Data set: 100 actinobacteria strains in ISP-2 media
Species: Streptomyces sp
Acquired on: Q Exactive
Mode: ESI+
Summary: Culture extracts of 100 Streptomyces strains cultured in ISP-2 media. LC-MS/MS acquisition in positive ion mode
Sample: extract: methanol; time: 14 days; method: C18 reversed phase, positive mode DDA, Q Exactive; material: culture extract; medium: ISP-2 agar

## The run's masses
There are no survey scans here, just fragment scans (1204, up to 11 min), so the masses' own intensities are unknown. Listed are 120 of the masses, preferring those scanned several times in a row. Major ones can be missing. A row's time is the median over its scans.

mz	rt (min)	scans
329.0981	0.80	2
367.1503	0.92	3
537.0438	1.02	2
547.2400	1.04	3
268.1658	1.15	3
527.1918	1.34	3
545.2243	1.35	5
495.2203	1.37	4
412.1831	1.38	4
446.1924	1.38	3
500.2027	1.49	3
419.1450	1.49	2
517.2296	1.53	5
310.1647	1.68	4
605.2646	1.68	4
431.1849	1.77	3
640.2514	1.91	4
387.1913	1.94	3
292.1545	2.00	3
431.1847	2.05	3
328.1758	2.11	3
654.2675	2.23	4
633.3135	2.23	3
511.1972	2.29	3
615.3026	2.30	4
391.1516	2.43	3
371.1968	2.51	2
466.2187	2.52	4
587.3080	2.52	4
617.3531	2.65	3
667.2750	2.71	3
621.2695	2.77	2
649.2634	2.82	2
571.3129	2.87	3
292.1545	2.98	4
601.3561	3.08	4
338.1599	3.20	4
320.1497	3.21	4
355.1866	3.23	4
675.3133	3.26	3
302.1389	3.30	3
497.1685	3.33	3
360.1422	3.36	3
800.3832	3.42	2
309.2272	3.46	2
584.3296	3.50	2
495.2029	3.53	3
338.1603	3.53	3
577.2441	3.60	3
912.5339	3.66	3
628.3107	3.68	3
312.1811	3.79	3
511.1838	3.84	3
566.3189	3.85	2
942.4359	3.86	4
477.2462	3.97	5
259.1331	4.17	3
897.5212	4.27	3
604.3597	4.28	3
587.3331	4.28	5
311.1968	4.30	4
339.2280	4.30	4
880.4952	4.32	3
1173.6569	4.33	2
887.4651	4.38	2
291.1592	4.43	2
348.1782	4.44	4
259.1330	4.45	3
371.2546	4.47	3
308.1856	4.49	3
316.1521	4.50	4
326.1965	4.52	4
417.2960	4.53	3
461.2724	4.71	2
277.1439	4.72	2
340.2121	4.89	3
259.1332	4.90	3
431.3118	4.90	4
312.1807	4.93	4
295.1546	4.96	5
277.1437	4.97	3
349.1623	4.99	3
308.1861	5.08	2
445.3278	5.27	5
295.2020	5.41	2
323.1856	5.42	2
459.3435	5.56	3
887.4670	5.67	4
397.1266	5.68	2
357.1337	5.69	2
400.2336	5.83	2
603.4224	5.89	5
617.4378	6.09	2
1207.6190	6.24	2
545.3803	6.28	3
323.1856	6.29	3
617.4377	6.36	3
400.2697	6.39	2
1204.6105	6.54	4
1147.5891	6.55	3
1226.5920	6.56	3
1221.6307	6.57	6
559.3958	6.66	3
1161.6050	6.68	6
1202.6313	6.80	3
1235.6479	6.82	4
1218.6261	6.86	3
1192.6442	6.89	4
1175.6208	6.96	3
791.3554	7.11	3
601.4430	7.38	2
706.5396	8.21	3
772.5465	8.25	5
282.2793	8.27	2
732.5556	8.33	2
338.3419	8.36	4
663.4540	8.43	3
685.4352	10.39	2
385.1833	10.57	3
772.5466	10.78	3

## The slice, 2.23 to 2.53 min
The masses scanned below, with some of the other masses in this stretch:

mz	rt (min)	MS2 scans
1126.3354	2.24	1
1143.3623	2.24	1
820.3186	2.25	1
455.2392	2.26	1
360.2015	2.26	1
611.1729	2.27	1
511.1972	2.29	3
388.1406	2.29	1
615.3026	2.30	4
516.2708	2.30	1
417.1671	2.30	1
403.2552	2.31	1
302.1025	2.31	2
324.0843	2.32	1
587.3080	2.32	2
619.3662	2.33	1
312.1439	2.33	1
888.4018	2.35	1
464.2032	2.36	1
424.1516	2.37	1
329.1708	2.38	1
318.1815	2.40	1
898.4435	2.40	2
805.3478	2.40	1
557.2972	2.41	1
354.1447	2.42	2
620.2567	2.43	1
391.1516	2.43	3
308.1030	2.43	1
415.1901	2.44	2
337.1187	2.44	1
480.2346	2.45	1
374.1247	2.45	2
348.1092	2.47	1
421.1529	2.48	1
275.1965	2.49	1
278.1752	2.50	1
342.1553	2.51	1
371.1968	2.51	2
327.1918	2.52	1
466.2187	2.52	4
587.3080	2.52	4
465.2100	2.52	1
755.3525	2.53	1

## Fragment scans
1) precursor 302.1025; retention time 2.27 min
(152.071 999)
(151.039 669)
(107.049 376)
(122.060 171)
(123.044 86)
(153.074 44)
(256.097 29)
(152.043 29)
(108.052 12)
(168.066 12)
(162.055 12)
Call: Likely formula C16H15NO5 ([M+H]+, ion C16H16NO5+). (p = 0.99). Class: Carboxylic acids and derivatives.
Chance of each structure for C16H15NO5 [M+H]+: O=C(Cc1ccc(O)cc1)NC(C(=O)O)c1ccc(O)cc1 (in silico) (19%); none of these (81%)
Peaks: 107.049 = C7H7O+; 122.060 = C7H8NO+; 123.044 = C7H7O2+; 151.039 = C8H7O3+; 152.071 = C8H10NO2+

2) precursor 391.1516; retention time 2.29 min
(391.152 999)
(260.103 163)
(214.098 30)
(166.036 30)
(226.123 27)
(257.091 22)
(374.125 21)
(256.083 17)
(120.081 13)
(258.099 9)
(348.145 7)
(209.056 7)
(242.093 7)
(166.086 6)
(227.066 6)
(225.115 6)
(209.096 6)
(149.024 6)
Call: Likely formula C20H18N6O3 ([M+H]+, ion C20H19N6O3+). (p = 0.76).
Peaks: 120.081 = C8H10N+; 166.036 = C5H4N5O2+; 214.098 = C12H12N3O+; 226.123 = C15H16NO+; 242.093 = C13H12N3O2+; 256.083 = C12H10N5O2+; 258.099 = C12H12N5O2+; 260.103 = C13H14N3O3+; 348.145 = C19H18N5O2+; 374.125 = C20H16N5O3+; 391.152 = C20H19N6O3+ (precursor)

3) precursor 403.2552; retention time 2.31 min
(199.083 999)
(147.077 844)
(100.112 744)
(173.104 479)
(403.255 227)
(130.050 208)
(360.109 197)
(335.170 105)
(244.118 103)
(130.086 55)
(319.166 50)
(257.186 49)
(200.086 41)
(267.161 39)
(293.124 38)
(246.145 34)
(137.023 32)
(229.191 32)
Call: Ion formula probably C18H35N4O6+. (p = 0.54).
Peaks: 100.112 = C6H14N+; 130.050 = C5H8NO3+; 130.086 = C6H12NO2+; 147.077 = C5H11N2O3+; 173.104 = C6H13N4O2+; 199.083 = C7H11N4O3+; 244.118 = C11H18NO5+; 257.186 = C13H25N2O3+; 403.255 = C18H35N4O6+ (precursor)

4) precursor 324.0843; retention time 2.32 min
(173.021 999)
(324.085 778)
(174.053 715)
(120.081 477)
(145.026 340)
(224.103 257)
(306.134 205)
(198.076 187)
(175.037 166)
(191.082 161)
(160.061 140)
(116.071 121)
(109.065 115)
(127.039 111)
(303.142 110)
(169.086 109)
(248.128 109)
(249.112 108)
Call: Appears at about the same time as scan 1, and the two masses fit one molecule, C16H15NO5, as [M+H]+ there and [M+Na]+ here. That would make the ion C16H15NNaO5+.
Peaks: 109.065 = C7H9O+; 116.071 = C5H10NO2+; 120.081 = C8H10N+; 127.039 = C6H7O3+; 145.026 = C7H6NaO2+; 160.061 = C6H10NO4+; 173.021 = C8H6NaO3+; 174.053 = C8H9NNaO2+; 175.037 = C8H8NaO3+; 198.076 = C9H12NO4+; 324.085 = C16H15NNaO5+ (precursor)

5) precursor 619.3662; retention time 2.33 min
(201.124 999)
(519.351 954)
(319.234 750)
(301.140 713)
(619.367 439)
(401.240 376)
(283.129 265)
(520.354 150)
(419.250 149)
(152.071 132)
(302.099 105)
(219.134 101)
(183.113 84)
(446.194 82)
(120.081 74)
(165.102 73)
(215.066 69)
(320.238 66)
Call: [M+H]+ of C27H50N6O10; best candidate, uncertain: Desferrioxamine G1, NCCCCCN(O)C(=O)CCC(O)=NCCCCCN(O)C(=O)CCC(O)=NCCCCCN(O)C(=O)CCC(=O)O. (p = 0.56).
Chance of each structure for C27H50N6O10 [M+H]+: Desferrioxamine G1, NCCCCCN(O)C(=O)CCC(O)=NCCCCCN(O)C(=O)CCC(O)=NCCCCCN(O)C(=O)CCC(=O)O (56%); none of these (44%)
Peaks: 120.081 = C8H10N+; 152.071 = C8H10NO2+; 165.102 = C9H13N2O+; 183.113 = C9H15N2O2+; 201.124 = C9H17N2O3+; 215.066 = C8H11N2O5+; 302.099 = C11H16N3O7+; 319.234 = C14H31N4O4+; 419.250 = C18H35N4O7+; 519.351 = C23H47N6O7+; 619.367 = C27H51N6O10+ (precursor)

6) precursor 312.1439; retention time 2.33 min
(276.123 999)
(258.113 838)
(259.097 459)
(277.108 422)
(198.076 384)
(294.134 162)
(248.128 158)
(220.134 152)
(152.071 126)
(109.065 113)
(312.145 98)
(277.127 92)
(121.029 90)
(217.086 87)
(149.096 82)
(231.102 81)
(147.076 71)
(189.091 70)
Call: The ion is C15H22NO6+. (p = 1.00).
Peaks: 109.065 = C7H9O+; 121.029 = C7H5O2+; 149.096 = C10H13O+; 152.071 = C8H10NO2+; 189.091 = C12H13O2+; 198.076 = C9H12NO4+; 217.086 = C13H13O3+; 220.134 = C13H18NO2+; 231.102 = C14H15O3+; 248.128 = C14H18NO3+; 258.113 = C15H16NO3+; 259.097 = C15H15O4+; 276.123 = C15H18NO4+; 277.108 = C15H17O5+; 294.134 = C15H20NO5+; 312.145 = C15H22NO6+ (precursor)

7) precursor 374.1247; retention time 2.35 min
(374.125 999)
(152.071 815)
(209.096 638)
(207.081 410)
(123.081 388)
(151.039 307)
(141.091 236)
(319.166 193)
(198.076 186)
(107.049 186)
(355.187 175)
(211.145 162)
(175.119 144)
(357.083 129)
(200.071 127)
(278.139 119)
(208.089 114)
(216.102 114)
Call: Elutes with scan 2, and the two masses fit one molecule, C20H18N6O3, as [M+H]+ there and [M+H-NH3]+ here. So this ion is probably C20H16N5O3+.
Peaks: 107.049 = C7H7O+; 151.039 = C8H7O3+; 152.071 = C8H10NO2+; 200.071 = C12H10NO2+; 207.081 = C15H11O+; 208.089 = C15H12O+•; 209.096 = C15H13O+; 374.125 = C20H16N5O3+ (precursor)

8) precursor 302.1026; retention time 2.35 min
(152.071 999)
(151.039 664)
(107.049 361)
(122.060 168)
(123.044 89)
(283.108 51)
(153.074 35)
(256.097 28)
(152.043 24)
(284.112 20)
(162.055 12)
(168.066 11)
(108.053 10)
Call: Likely formula C16H15NO5 ([M+H]+, ion C16H16NO5+). (p = 0.99). Class: Carboxylic acids and derivatives.
Chance of each structure for C16H15NO5 [M+H]+: O=C(Cc1ccc(O)cc1)NC(C(=O)O)c1ccc(O)cc1 (in silico) (19%); none of these (81%)
Peaks: 107.049 = C7H7O+; 122.060 = C7H8NO+; 123.044 = C7H7O2+; 151.039 = C8H7O3+; 152.071 = C8H10NO2+

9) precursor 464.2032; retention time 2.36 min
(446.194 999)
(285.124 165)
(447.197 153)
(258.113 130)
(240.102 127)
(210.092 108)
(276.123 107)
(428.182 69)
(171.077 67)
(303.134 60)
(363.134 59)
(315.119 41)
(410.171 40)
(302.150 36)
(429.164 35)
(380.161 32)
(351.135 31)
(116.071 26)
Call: Likely formula C22H29N3O8 ([M+H]+, ion C22H30N3O8+). This scan alone may not settle the call. (p = 0.80).
Peaks: 171.077 = C7H11N2O3+; 210.092 = C14H12NO+; 240.102 = C15H14NO2+; 258.113 = C15H16NO3+; 276.123 = C15H18NO4+; 285.124 = C16H17N2O3+; 303.134 = C16H19N2O4+; 315.119 = C13H19N2O7+; 363.134 = C21H19N2O4+; 428.182 = C22H26N3O6+; 446.194 = C22H28N3O7+

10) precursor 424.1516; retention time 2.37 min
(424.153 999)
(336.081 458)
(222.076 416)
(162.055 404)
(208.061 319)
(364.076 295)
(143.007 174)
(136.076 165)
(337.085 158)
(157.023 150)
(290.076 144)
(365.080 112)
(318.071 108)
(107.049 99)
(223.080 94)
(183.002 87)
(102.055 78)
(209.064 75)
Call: Low-mass fragments fit 136.076 C8H10NO+, 107.049 C7H7O+, 102.055 C4H8NO2+.

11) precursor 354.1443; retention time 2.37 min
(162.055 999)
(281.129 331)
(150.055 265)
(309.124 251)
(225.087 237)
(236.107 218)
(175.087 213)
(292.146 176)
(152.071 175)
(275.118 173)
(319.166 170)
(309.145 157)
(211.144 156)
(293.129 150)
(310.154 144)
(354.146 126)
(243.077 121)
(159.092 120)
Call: Likely formula C19H19N3O4 ([M+H]+, ion C19H20N3O4+). (p = 0.78).
Chance of each structure for C19H19N3O4 [M+H]+: Cc1ncc(CO)c(C2NC(C(=O)O)Cc3c2[nH]c2ccccc32)c1O (40%); Cc1ncc(CO)c(C=NC(Cc2c[nH]c3ccccc23)C(=O)O)c1O (5%); O=C(O)C1=CC(=CC=NC(Cc2c[nH]c3ccccc23)C(=O)O)CCN1 (4%); none of these (51%)
Peaks: 150.055 = C8H8NO2+; 152.071 = C8H10NO2+; 159.092 = C10H11N2+; 162.055 = C9H8NO2+; 175.087 = C10H11N2O+; 225.087 = C10H13N2O4+; 236.107 = C16H14NO+; 243.077 = C13H11N2O3+; 275.118 = C18H15N2O+; 281.129 = C17H17N2O2+; 292.146 = C18H18N3O+; 293.129 = C18H17N2O2+; 309.124 = C18H17N2O3+; 310.154 = C18H20N3O2+; 354.146 = C19H20N3O4+ (precursor)

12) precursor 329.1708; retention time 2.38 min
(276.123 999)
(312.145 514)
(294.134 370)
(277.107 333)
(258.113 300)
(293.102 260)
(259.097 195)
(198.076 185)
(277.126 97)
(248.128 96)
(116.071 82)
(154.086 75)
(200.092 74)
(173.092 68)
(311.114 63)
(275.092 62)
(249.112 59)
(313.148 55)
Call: Likely formula C15H21NO6 ([M+NH4]+, ion C15H25N2O6+). (p = 0.98).
Peaks: 116.071 = C5H10NO2+; 154.086 = C8H12NO2+; 173.092 = C7H13N2O3+; 198.076 = C9H12NO4+; 200.092 = C9H14NO4+; 248.128 = C14H18NO3+; 249.112 = C14H17O4+; 258.113 = C15H16NO3+; 276.123 = C15H18NO4+; 294.134 = C15H20NO5+; 312.145 = C15H22NO6+

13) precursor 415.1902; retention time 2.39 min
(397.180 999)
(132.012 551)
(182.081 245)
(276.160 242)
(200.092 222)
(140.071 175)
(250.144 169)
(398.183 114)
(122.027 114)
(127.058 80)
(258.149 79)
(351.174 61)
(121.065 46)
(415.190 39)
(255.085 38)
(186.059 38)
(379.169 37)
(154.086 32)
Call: Likely formula C19H30N2O6S ([M+H]+, ion C19H31N2O6S+). (p = 0.99).
Peaks: 121.065 = C8H9O+; 122.027 = C3H8NO2S+; 127.058 = C7H11S+; 132.012 = C4H6NO2S+; 140.071 = C7H10NO2+; 182.081 = C9H12NO3+; 200.092 = C9H14NO4+; 250.144 = C14H20NO3+; 258.149 = C16H20NO2+; 276.160 = C16H22NO3+; 351.174 = C18H27N2O3S+; 397.180 = C19H29N2O5S+; 415.190 = C19H31N2O6S+ (precursor)

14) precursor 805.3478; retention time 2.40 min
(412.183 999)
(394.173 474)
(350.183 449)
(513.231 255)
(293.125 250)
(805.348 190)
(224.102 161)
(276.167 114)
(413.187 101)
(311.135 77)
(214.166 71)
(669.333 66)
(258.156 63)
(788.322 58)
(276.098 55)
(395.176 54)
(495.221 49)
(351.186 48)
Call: [M+H]+ of C34H48N10O13; a weak lead is Dibenarthin, CC(O)C(NC(=O)C(CCCNC(=N)N)NC(=O)c1cccc(O)c1O)C(=O)OC(C)C(NC(=O)C(CCCNC(=N)N)NC(=O)c1cccc(O)c1O)C(=O)O or something close to it. (p = 0.52). Class: Carboxylic acids and derivatives.
Chance of each structure for C34H48N10O13 [M+H]+: Dibenarthin, CC(O)C(NC(=O)C(CCCNC(=N)N)NC(=O)c1cccc(O)c1O)C(=O)OC(C)C(NC(=O)C(CCCNC(=N)N)NC(=O)c1cccc(O)c1O)C(=O)O (37%); none of these (63%)
Peaks: 214.166 = C9H20N5O+; 224.102 = C10H14N3O3+; 258.156 = C10H20N5O3+; 788.322 = C34H46N9O13+; 805.348 = C34H49N10O13+ (precursor)

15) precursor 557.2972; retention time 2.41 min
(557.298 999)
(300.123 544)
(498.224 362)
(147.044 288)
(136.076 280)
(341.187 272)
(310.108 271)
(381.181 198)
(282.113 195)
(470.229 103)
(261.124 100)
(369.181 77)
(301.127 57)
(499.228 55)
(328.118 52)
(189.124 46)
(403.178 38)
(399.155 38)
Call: Ion formula probably C29H41N4O7+. (p = 0.72).
Peaks: 136.076 = C8H10NO+; 147.044 = C9H7O2+; 189.124 = C8H17N2O3+; 261.124 = C14H17N2O3+; 282.113 = C17H16NO3+; 300.123 = C17H18NO4+; 310.108 = C18H16NO4+; 328.118 = C18H18NO5+; 341.187 = C20H25N2O3+; 369.181 = C21H25N2O4+; 381.181 = C22H25N2O4+; 399.155 = C21H23N2O6+; 470.229 = C25H32N3O6+; 498.224 = C26H32N3O7+; 557.298 = C29H41N4O7+ (precursor)

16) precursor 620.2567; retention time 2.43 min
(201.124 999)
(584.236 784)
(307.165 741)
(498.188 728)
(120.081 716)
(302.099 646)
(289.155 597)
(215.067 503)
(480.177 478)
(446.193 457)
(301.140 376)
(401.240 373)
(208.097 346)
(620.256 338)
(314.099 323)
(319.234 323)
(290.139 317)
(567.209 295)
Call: Ion formula probably C31H39N3NaO9+. Another ion of the same compound would help confirm this. (p = 0.86).
Peaks: 120.081 = C8H10N+; 201.124 = C9H17N2O3+; 208.097 = C11H14NO3+; 215.067 = C8H11N2O5+; 290.139 = C16H20NO4+; 401.240 = C21H34N2NaO4+; 620.256 = C31H39N3NaO9+ (precursor)

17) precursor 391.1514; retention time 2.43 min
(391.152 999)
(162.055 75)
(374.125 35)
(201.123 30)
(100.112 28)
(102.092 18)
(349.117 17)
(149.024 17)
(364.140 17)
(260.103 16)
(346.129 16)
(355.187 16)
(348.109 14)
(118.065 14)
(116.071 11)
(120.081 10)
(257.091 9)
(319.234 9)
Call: Ion formula probably C20H19N6O3+. This scan alone may not settle the call. (p = 0.75).
Peaks: 116.071 = C5H10NO2+; 118.065 = C8H8N+; 120.081 = C8H10N+; 149.024 = C8H5O3+; 162.055 = C9H8NO2+; 257.091 = C12H11N5O2+•; 260.103 = C13H14N3O3+; 346.129 = C19H16N5O2+; 348.109 = C18H14N5O3+; 349.117 = C18H15N5O3+•; 364.140 = C19H18N5O3+; 374.125 = C20H16N5O3+; 391.152 = C20H19N6O3+ (precursor)

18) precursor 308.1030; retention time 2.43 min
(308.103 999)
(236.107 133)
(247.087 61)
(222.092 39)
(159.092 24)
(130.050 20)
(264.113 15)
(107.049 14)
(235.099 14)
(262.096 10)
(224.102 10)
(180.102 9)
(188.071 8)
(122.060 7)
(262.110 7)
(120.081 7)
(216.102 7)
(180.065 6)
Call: Likely formula C17H13N3O3 ([M+H]+, ion C17H14N3O3+). (p = 0.77).
Peaks: 107.049 = C7H7O+; 122.060 = C7H8NO+; 130.050 = C5H8NO3+; 180.065 = C9H10NO3+; 188.071 = C11H10NO2+; 222.092 = C15H12NO+; 235.099 = C16H13NO+•; 236.107 = C16H14NO+; 247.087 = C16H11N2O+; 264.113 = C16H14N3O+; 308.103 = C17H14N3O3+ (precursor)

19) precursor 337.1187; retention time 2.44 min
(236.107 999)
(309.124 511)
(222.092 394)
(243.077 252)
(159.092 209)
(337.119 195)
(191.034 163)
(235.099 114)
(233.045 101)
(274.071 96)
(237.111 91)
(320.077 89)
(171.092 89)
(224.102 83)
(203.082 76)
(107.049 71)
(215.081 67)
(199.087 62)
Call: Appears at about the same time as scan 11, and together they fit one molecule, C19H19N3O4, as [M+H]+ there and [M+H-NH3]+ here. So this ion is probably C19H17N2O4+.
Peaks: 107.049 = C7H7O+; 159.092 = C10H11N2+; 171.092 = C11H11N2+; 191.034 = C10H7O4+; 199.087 = C12H11N2O+; 203.082 = C11H11N2O2+; 215.081 = C12H11N2O2+; 222.092 = C15H12NO+; 235.099 = C16H13NO+•; 236.107 = C16H14NO+; 243.077 = C13H11N2O3+; 309.124 = C18H17N2O3+; 337.119 = C19H17N2O4+ (precursor)

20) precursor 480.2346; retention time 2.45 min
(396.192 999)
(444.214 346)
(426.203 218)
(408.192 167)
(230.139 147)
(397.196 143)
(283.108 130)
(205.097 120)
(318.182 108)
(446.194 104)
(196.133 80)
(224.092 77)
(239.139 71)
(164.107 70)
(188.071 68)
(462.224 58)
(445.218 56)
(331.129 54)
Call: Losses from the precursor: 2 H2O to 444.214, 3 H2O to 426.203, C6H10O5 to 318.182. Ranked ion formulas (unconfirmed): C23H34N3O8+ 0.52. Top candidate: [M+H]+ of C23H33N3O8. Under C23H34N3O8+: fragment formulas: 462.224 C23H32N3O7+, 446.194 C22H28N3O7+, 444.214 C23H30N3O6+, 426.203 C23H28N3O5+, 408.192 C23H26N3O4+, 396.192 C22H26N3O4+, 331.129 C17H19N2O5+, 318.182 C17H24N3O3+, 239.139 C12H19N2O3+, 230.139 C11H20NO4+, 224.092 C11H14NO4+, 205.097 C11H13N2O2+, 196.133 C11H18NO2+, 188.071 C11H10NO2+, 164.107 C10H14NO+.

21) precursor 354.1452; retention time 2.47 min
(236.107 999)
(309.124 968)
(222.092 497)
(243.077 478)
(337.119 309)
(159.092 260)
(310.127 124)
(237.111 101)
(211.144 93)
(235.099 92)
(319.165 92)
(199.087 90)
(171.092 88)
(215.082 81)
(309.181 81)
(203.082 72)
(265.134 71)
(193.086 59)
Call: Ion formula probably C19H20N3O4+. (p = 0.66).
Chance of each structure for C19H16N2O4 [M+NH4]+: O=C(O)C1Cc2c([nH]c3ccccc23)C(c2ccc3c(c2)OCO3)N1 (13%); none of these (87%)
Peaks: 159.092 = C10H11N2+; 171.092 = C11H11N2+; 193.086 = C11H13O3+; 199.087 = C12H11N2O+; 203.082 = C11H11N2O2+; 215.082 = C12H11N2O2+; 222.092 = C15H12NO+; 236.107 = C16H14NO+; 243.077 = C13H11N2O3+; 265.134 = C17H17N2O+; 309.124 = C18H17N2O3+; 337.119 = C19H17N2O4+

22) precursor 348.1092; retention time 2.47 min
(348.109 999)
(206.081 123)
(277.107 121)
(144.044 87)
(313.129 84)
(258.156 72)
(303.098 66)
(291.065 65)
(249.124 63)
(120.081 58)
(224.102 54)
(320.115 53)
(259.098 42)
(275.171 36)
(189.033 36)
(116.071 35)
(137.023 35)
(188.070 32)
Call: Losses from the precursor: CO to 320.115. Low-mass fragments fit 120.081 C8H10N+, 116.071 C5H10NO2+.

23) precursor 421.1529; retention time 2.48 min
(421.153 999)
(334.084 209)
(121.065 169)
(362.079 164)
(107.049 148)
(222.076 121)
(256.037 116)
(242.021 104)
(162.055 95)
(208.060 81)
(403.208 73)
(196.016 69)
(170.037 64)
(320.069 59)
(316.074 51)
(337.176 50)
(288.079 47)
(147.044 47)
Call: Likely formula C21H25ClN2O5 ([M+H]+, ion C21H26ClN2O5+). (p = 0.74).
Peaks: 107.049 = C7H7O+; 121.065 = C8H9O+; 147.044 = C9H7O2+; 162.055 = C9H8NO2+; 170.037 = C8H9ClNO+; 196.016 = C9H7ClNO2+; 208.060 = C10H10NO4+; 222.076 = C11H12NO4+; 242.021 = C10H9ClNO4+; 256.037 = C11H11ClNO4+; 288.079 = C16H15ClNO2+; 316.074 = C17H15ClNO3+; 320.069 = C16H15ClNO4+; 334.084 = C17H17ClNO4+; 337.176 = C17H25N2O5+; 362.079 = C18H17ClNO5+; 421.153 = C21H26ClN2O5+ (precursor)

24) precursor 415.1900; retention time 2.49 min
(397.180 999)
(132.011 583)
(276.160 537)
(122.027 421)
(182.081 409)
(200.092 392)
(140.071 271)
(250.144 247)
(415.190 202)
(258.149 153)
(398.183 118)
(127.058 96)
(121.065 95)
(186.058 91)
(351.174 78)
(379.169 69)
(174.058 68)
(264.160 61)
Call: Likely formula C19H30N2O6S ([M+H]+, ion C19H31N2O6S+). (p = 0.99).
Peaks: 121.065 = C8H9O+; 122.027 = C3H8NO2S+; 127.058 = C7H11S+; 132.011 = C4H6NO2S+; 140.071 = C7H10NO2+; 174.058 = C7H12NO2S+; 182.081 = C9H12NO3+; 186.058 = C8H12NO2S+; 200.092 = C9H14NO4+; 250.144 = C14H20NO3+; 258.149 = C16H20NO2+; 264.160 = C15H22NO3+; 276.160 = C16H22NO3+; 351.174 = C18H27N2O3S+; 379.169 = C19H27N2O4S+; 397.180 = C19H29N2O5S+; 415.190 = C19H31N2O6S+ (precursor)

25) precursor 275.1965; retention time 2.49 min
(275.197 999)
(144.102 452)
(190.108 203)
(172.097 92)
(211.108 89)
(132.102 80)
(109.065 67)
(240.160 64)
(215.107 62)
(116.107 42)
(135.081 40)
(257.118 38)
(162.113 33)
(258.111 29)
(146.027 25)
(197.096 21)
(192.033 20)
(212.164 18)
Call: Losses from the precursor: H2O + NH3 to 240.160. Ranked ion formulas (unconfirmed): C13H27N2O4+ 0.89. Top candidate: [M+H]+ of C13H26N2O4. Under C13H27N2O4+: fragment formulas: 240.160 C13H22NO3+, 190.108 C8H16NO4+, 172.097 C8H14NO3+, 162.113 C7H16NO3+, 144.102 C7H14NO2+, 135.081 C9H11O+, 132.102 C6H14NO2+, 116.107 C6H14NO+, 109.065 C7H9O+.

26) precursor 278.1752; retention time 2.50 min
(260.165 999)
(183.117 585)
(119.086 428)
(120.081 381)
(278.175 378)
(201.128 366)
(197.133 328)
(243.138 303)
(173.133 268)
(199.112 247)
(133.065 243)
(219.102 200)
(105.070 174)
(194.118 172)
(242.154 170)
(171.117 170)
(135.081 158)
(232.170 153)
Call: Likely formula C16H23NO3 ([M+H]+, ion C16H24NO3+). (p = 0.83).
Peaks: 105.070 = C8H9+; 119.086 = C9H11+; 120.081 = C8H10N+; 133.065 = C9H9O+; 135.081 = C9H11O+; 171.117 = C13H15+; 173.133 = C13H17+; 183.117 = C14H15+; 194.118 = C11H16NO2+; 197.133 = C15H17+; 199.112 = C14H15O+; 201.128 = C14H17O+; 219.102 = C13H15O3+; 232.170 = C15H22NO+; 242.154 = C16H20NO+; 243.138 = C16H19O2+; 260.165 = C16H22NO2+; 278.175 = C16H24NO3+ (precursor)

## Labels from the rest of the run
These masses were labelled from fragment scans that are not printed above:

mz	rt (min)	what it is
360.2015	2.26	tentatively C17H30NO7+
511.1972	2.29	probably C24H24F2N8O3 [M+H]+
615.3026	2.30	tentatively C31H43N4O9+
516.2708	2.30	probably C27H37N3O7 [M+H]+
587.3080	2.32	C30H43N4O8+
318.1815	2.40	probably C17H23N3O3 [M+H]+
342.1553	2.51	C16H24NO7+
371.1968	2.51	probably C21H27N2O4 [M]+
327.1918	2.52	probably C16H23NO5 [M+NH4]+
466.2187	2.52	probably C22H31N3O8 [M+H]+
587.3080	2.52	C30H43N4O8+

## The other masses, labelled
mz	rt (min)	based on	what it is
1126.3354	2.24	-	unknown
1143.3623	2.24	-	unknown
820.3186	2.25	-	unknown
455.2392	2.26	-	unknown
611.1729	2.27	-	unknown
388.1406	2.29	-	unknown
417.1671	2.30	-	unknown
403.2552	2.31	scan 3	tentatively C18H35N4O6+
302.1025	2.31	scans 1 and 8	probably C16H15NO5 [M+H]+
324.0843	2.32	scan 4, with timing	probably [M+Na]+ of the molecule that gives 302.1025 (C16H15NO5)
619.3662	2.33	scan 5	tentatively Desferrioxamine G1, C27H50N6O10 [M+H]+
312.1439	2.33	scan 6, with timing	probably [M+H]+ of the molecule that gives 329.1708 (C15H21NO6)
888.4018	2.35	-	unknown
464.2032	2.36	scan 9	probably C22H29N3O8 [M+H]+
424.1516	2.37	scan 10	unknown
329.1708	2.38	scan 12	probably C15H21NO6 [M+NH4]+
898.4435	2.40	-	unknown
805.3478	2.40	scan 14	tentatively Dibenarthin or an isomer, C34H48N10O13 [M+H]+
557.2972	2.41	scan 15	tentatively C29H41N4O7+
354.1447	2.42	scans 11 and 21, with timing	probably [M+NH4]+ of the molecule that gives 337.1187 (C19H16N2O4)
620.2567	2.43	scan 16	tentatively C31H39N3NaO9+
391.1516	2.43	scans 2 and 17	probably C20H18N6O3 [M+H]+
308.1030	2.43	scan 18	probably C17H13N3O3 [M+H]+
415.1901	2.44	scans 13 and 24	probably C19H30N2O6S [M+H]+
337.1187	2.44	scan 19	probably C19H16N2O4 [M+H]+
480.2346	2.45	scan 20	unknown
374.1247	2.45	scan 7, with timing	probably [M+H-NH3]+ of the molecule that gives 391.1516 (C20H18N6O3)
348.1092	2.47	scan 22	unknown
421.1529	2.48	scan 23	probably C21H25ClN2O5 [M+H]+
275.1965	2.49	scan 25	unknown
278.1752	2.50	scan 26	probably C16H23NO3 [M+H]+
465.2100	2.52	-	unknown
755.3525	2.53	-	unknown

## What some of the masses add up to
- At 2.31 min, 2 masses probably come from one molecule, C16H15NO5: 302.1025 [M+H]+ and 324.0843 [M+Na]+.
- At 2.38 min, 2 masses probably come from one molecule, C15H21NO6: 329.1708 [M+NH4]+ and 312.1439 [M+H]+.
- At 2.43 min, 2 masses probably come from one molecule, C20H18N6O3: 391.1516 [M+H]+ and 374.1247 [M+H-NH3]+.
- At 2.44 min, 2 masses probably come from one molecule, C19H16N2O4: 337.1187 [M+H]+ and 354.1447 [M+NH4]+.